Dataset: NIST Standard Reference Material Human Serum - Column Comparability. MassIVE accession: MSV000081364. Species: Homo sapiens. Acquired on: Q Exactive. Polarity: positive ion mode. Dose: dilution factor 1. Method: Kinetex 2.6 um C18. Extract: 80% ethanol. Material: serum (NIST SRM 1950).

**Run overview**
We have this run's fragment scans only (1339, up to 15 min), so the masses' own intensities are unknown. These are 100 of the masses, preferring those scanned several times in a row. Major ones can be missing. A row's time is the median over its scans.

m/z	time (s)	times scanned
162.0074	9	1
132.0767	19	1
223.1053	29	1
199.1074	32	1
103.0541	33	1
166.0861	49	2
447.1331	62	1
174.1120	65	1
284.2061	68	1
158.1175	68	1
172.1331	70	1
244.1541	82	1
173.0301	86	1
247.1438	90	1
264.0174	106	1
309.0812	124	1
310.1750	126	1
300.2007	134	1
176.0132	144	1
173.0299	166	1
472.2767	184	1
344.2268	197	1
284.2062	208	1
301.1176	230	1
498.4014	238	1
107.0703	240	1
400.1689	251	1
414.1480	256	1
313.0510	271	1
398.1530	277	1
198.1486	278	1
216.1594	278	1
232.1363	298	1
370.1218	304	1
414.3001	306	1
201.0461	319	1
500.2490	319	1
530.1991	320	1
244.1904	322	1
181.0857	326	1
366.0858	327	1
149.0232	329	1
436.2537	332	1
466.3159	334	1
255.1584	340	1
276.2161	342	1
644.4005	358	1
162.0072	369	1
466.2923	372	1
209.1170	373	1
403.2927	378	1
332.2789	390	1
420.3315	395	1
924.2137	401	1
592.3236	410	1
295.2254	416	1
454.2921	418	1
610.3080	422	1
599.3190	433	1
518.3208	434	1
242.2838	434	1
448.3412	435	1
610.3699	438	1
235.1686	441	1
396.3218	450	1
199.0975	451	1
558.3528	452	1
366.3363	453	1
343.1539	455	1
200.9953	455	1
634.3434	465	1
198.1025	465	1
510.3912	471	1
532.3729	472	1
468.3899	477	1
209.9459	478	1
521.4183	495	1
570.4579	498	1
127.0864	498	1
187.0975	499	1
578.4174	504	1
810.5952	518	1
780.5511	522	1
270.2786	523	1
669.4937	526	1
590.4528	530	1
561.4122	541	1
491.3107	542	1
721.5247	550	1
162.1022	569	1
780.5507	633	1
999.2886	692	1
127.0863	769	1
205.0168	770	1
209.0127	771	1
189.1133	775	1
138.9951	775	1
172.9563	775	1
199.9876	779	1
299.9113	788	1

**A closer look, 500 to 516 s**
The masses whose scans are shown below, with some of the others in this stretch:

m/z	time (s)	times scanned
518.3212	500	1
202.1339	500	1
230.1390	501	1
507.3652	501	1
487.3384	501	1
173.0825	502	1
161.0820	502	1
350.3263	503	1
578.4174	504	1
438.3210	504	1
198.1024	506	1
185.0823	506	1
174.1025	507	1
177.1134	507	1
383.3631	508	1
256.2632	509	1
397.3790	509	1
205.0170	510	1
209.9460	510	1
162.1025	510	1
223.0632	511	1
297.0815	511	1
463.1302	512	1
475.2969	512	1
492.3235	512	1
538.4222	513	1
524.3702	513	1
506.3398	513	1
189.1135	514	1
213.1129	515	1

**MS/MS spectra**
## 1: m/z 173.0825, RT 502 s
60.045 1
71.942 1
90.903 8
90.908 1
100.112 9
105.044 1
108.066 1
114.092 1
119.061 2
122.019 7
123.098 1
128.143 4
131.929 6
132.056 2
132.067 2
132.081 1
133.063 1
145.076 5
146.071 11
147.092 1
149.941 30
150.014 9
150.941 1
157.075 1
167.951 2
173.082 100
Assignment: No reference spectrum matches. Formula: undetermined. Losses from the precursor: HCN to 146.071. Low-mass fragments fit 146.071 C8H8N3+, 145.076 C9H9N2+, 132.056 C7H6N3+, 119.061 C7H7N2+.

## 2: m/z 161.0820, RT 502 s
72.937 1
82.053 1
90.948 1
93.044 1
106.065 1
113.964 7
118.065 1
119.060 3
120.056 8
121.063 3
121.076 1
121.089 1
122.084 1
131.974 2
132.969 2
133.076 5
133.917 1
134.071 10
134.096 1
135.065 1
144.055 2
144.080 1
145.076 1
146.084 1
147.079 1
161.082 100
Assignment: Composition C8H9N4+; not identified further. Confidence 0.96.
Assigned peaks: 93.044: C5H5N2+ (loss of C3H4N2) | 106.065: C7H8N+ (loss of CHN3) | 119.060: C7H7N2+ (loss of CH2N2) | 120.056: C6H6N3+ (loss of C2H3N) | 121.063: C6H7N3+• | 121.076: C7H9N2+ (loss of CN2) | 134.071: C7H8N3+ (loss of HCN) | 144.055: C8H6N3+ (loss of NH3) | 161.082: precursor

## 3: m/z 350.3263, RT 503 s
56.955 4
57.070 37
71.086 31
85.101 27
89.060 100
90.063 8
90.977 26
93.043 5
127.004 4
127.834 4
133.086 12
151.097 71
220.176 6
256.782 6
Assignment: Tentatively 2-[2-(2-tridecoxyethoxy)ethoxy]ethanol, CCCCCCCCCCCCCOCCOCCOCCO or a related isomer (C19H40O4, [M+NH4]+). Confidence 0.57.
Assigned peaks: 57.070: C4H9+ | 71.086: C5H11+ | 85.101: C6H13+ | 151.097: C6H15O4+ (loss of C13H29N)

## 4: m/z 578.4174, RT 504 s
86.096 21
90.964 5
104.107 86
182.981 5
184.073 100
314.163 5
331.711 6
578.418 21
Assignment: LPC 22:1, C30H60NO7P, [M+H]+; lysophosphatidylcholine by its class-specific fragments.
Assigned peaks: 86.096: C5H12N+ | 104.107: C5H14NO+ | 184.073: C5H15NO4P+ | 578.418: precursor

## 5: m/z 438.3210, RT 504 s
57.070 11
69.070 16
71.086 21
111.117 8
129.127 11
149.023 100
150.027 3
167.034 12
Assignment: C25H44NO5+; most likely C25H40O5 as [M+NH4]+. No structure assigned. Confidence 0.80.
Assigned peaks: 57.070: C4H9+ | 69.070: C5H9+ | 71.086: C5H11+ | 111.117: C8H15+ | 129.127: C8H17O+ | 149.023: C8H5O3+ | 167.034: C8H7O4+

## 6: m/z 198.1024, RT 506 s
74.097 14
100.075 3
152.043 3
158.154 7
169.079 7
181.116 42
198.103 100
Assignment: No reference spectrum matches. Formula: undetermined. Low-mass fragments fit 74.097 C4H12N+.

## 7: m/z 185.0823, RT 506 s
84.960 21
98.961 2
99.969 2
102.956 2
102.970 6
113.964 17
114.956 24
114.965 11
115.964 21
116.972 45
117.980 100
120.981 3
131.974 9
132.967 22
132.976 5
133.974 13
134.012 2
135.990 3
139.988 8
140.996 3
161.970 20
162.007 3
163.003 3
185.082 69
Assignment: Reads as inorganic or metal-containing ion. Confidence 0.80.

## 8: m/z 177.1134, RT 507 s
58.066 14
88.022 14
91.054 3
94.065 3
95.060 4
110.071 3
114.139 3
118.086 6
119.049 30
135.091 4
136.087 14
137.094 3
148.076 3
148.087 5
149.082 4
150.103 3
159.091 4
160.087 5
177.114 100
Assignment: Ion formula probably C9H13N4+. Another ion of the same compound would help confirm this. Confidence 0.90.
Assigned peaks: 58.066: C3H8N+ (loss of C6H5N3) | 91.054: C7H7+ (loss of C2H6N4) | 94.065: C6H8N+ (loss of C3H5N3) | 95.060: C5H7N2+ (loss of C4H6N2) | 110.071: C5H8N3+ (loss of C4H5N) | 135.091: C8H11N2+ (loss of CH2N2) | 136.087: C7H10N3+ (loss of C2H3N) | 137.094: C7H11N3+• | 148.087: C8H10N3+ (loss of CH3N) | 149.082: C7H9N4+ (loss of C2H4) | 150.103: C8H12N3+ (loss of HCN) | 160.087: C9H10N3+ (loss of NH3) | 177.114: precursor

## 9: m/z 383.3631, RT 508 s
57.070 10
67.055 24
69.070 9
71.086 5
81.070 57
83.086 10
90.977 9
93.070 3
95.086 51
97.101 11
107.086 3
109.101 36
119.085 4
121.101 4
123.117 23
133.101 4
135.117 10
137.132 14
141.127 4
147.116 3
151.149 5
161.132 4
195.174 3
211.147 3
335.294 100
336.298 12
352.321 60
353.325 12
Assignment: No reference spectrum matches. Tentative formulas, best first: C23H47N2O2+, score 0.42. Losses from the precursor: CH5N to 352.321. Low-mass fragments fit 137.132 C10H17+, 135.117 C10H15+, 123.117 C9H15+, 109.101 C8H13+, 97.101 C7H13+, 95.086 C7H11+, 83.086 C6H11+, 81.070 C6H9+, 71.086 C5H11+, 69.070 C5H9+, 67.055 C5H7+, 57.070 C4H9+.

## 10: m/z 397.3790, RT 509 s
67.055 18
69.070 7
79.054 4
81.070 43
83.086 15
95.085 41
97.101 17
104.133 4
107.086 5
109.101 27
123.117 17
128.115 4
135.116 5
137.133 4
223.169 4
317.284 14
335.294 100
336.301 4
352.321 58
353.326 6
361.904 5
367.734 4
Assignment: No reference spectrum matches. Tentative formulas, best first: C24H49N2O2+, score 0.27. Losses from the precursor: C2H7N to 352.321. Low-mass fragments fit 123.117 C9H15+, 109.101 C8H13+, 97.101 C7H13+, 95.085 C7H11+, 83.086 C6H11+, 81.070 C6H9+, 69.070 C5H9+, 67.055 C5H7+.

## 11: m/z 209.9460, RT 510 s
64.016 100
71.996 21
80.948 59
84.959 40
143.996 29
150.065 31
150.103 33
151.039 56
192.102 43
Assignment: Reads as inorganic or metal-containing ion. This scan alone may not settle the call. Confidence 0.78.

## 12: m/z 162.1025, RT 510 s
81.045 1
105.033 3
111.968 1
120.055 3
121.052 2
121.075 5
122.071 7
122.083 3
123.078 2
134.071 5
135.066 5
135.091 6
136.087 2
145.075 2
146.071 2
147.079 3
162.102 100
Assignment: Composition C9H12N3+; not identified further. Confidence 0.98.
Assigned peaks: 81.045: C4H5N2+ (loss of C5H7N) | 120.055: C6H6N3+ (loss of C3H6) | 121.075: C7H9N2+ (loss of C2H3N) | 122.071: C6H8N3+ (loss of C3H4) | 122.083: C7H10N2+• | 123.078: C6H9N3+• | 134.071: C7H8N3+ (loss of C2H4) | 135.091: C8H11N2+ (loss of HCN) | 136.087: C7H10N3+ (loss of C2H2) | 145.075: C9H9N2+ (loss of NH3) | 146.071: C8H8N3+ (loss of CH4) | 147.079: C8H9N3+• | 162.102: precursor

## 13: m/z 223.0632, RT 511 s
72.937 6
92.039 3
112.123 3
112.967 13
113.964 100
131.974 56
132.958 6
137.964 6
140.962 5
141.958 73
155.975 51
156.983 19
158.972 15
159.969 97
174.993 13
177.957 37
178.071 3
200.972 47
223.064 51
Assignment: Reads as inorganic or metal-containing ion. This scan alone may not settle the call. Confidence 0.78.

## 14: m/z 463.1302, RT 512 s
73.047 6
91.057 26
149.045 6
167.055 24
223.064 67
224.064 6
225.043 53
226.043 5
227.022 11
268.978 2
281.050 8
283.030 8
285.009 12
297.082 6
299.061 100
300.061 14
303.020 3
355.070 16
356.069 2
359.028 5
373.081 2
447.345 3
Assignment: Reads as siloxane background ion. Confidence 0.99.

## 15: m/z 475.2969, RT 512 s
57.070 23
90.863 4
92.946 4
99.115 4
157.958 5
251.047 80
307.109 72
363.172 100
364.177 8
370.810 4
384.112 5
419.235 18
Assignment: C28H44O4P+; most likely C28H43O4P as [M+H]+. No structure assigned. Confidence 0.97.
Candidates for C28H43O4P [M+H]+, with the chance of each: 35% bis(2,4-ditert-butylphenyl) hydrogen phosphate, CC(C)(C)c1ccc(OP(=O)(O)Oc2ccc(C(C)(C)C)cc2C(C)(C)C)c(C(C)(C)C)c1 | 65% something else
Assigned peaks: 57.070: C4H9+ | 251.047: C12H12O4P+ | 307.109: C16H20O4P+ (loss of C12H24) | 363.172: C20H28O4P+ (loss of C8H16) | 419.235: C24H36O4P+ (loss of C4H8)

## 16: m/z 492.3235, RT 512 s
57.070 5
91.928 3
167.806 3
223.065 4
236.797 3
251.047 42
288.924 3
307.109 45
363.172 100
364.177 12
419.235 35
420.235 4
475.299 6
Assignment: Elutes with scan 15, and the two masses fit one molecule, C28H43O4P, as [M+H]+ there and [M+NH4]+ here. Tentatively bis(2,4-ditert-butylphenyl) hydrogen phosphate, CC(C)(C)c1ccc(OP(=O)(O)Oc2ccc(C(C)(C)C)cc2C(C)(C)C)c(C(C)(C)C)c1 or a related isomer (C28H43O4P, [M+NH4]+). Confidence 0.51.
Candidates for C28H43O4P [M+NH4]+, with the chance of each: 38% bis(2,4-ditert-butylphenyl) hydrogen phosphate, CC(C)(C)c1ccc(OP(=O)(O)Oc2ccc(C(C)(C)C)cc2C(C)(C)C)c(C(C)(C)C)c1 | 4% bis(2,6-ditert-butylphenyl) hydrogen phosphate, CC(C)(C)c1cccc(C(C)(C)C)c1OP(=O)(O)Oc1c(C(C)(C)C)cccc1C(C)(C)C | 3% bis(3,5-ditert-butylphenyl) hydrogen phosphate, CC(C)(C)c1cc(OP(=O)(O)Oc2cc(C(C)(C)C)cc(C(C)(C)C)c2)cc(C(C)(C)C)c1 | 55% something else
Assigned peaks: 57.070: C4H9+ | 251.047: C12H12O4P+ | 307.109: C16H20O4P+ (loss of C12H27N) | 363.172: C20H28O4P+ (loss of C8H19N) | 419.235: C24H36O4P+ (loss of C4H11N) | 475.299: C28H44O4P+ (loss of NH3)

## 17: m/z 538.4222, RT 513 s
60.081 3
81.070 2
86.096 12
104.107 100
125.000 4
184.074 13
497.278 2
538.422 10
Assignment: C28H61NO6P+; most likely C28H60NO6P as [M+H]+. No structure assigned. Confidence 0.87.
Assigned peaks: 86.096: C5H12N+ | 104.107: C5H14NO+ | 184.074: C5H15NO4P+ | 538.422: precursor

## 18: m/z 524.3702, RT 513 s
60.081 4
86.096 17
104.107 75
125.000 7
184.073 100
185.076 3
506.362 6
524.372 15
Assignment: Lipid: LPC 18:0 (C26H54NO7P, [M+H]+).
Assigned peaks: 86.096: C5H12N+ | 104.107: C5H14NO+ | 125.000: C2H6O4P+ | 184.073: C5H15NO4P+ | 506.362: C26H53NO6P+ (loss of H2O) | 524.372: precursor

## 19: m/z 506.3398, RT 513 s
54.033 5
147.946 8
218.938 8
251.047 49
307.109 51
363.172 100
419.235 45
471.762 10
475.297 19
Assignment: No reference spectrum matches. Tentative formulas, best first: C29H49NO4P+, score 0.10. Losses from the precursor: CH5N to 475.297.

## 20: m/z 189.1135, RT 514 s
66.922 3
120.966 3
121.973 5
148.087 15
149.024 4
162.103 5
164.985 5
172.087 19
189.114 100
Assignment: Composition C10H13N4+; not identified further. Confidence 1.00.
Assigned peaks: 148.087: C8H10N3+ (loss of C2H3N) | 162.103: C9H12N3+ (loss of HCN) | 172.087: C10H10N3+ (loss of NH3) | 189.114: precursor

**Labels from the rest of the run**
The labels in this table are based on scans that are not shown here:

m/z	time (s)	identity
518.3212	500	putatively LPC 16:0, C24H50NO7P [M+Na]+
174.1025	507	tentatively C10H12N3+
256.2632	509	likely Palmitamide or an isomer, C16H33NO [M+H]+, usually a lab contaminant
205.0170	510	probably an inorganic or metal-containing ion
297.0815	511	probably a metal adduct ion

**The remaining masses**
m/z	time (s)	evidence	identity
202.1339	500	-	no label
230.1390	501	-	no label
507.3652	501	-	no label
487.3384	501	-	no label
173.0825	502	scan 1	no label
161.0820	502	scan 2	C8H9N4+
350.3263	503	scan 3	tentatively 2-[2-(2-tridecoxyethoxy)ethoxy]ethanol or an isomer, C19H40O4 [M+NH4]+, usually a lab contaminant
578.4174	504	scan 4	LPC 22:1, C30H60NO7P [M+H]+
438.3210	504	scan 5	probably C25H40O5 [M+NH4]+
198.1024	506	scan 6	no label
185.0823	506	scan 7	probably an inorganic or metal-containing ion
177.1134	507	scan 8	tentatively C9H13N4+
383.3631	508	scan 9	no label
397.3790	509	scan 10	no label
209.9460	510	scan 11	probably an inorganic or metal-containing ion
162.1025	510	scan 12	C9H12N3+
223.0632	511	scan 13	probably an inorganic or metal-containing ion
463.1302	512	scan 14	probably a siloxane background ion
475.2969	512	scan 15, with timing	probably [M+H]+ of the molecule that gives 492.3235 (C28H43O4P), usually a lab contaminant
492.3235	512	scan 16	tentatively bis(2,4-ditert-butylphenyl) hydrogen phosphate or an isomer, C28H43O4P [M+NH4]+, usually a lab contaminant
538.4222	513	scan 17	probably C28H60NO6P [M+H]+
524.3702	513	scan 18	LPC 18:0, C26H54NO7P [M+H]+
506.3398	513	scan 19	no label
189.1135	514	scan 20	C10H13N4+
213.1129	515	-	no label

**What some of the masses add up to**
- At 512 s, 2 masses probably come from one molecule, tentatively bis(2,4-ditert-butylphenyl) hydrogen phosphate or an isomer (C28H43O4P), usually a lab contaminant: 492.3235 [M+NH4]+ and 475.2969 [M+H]+.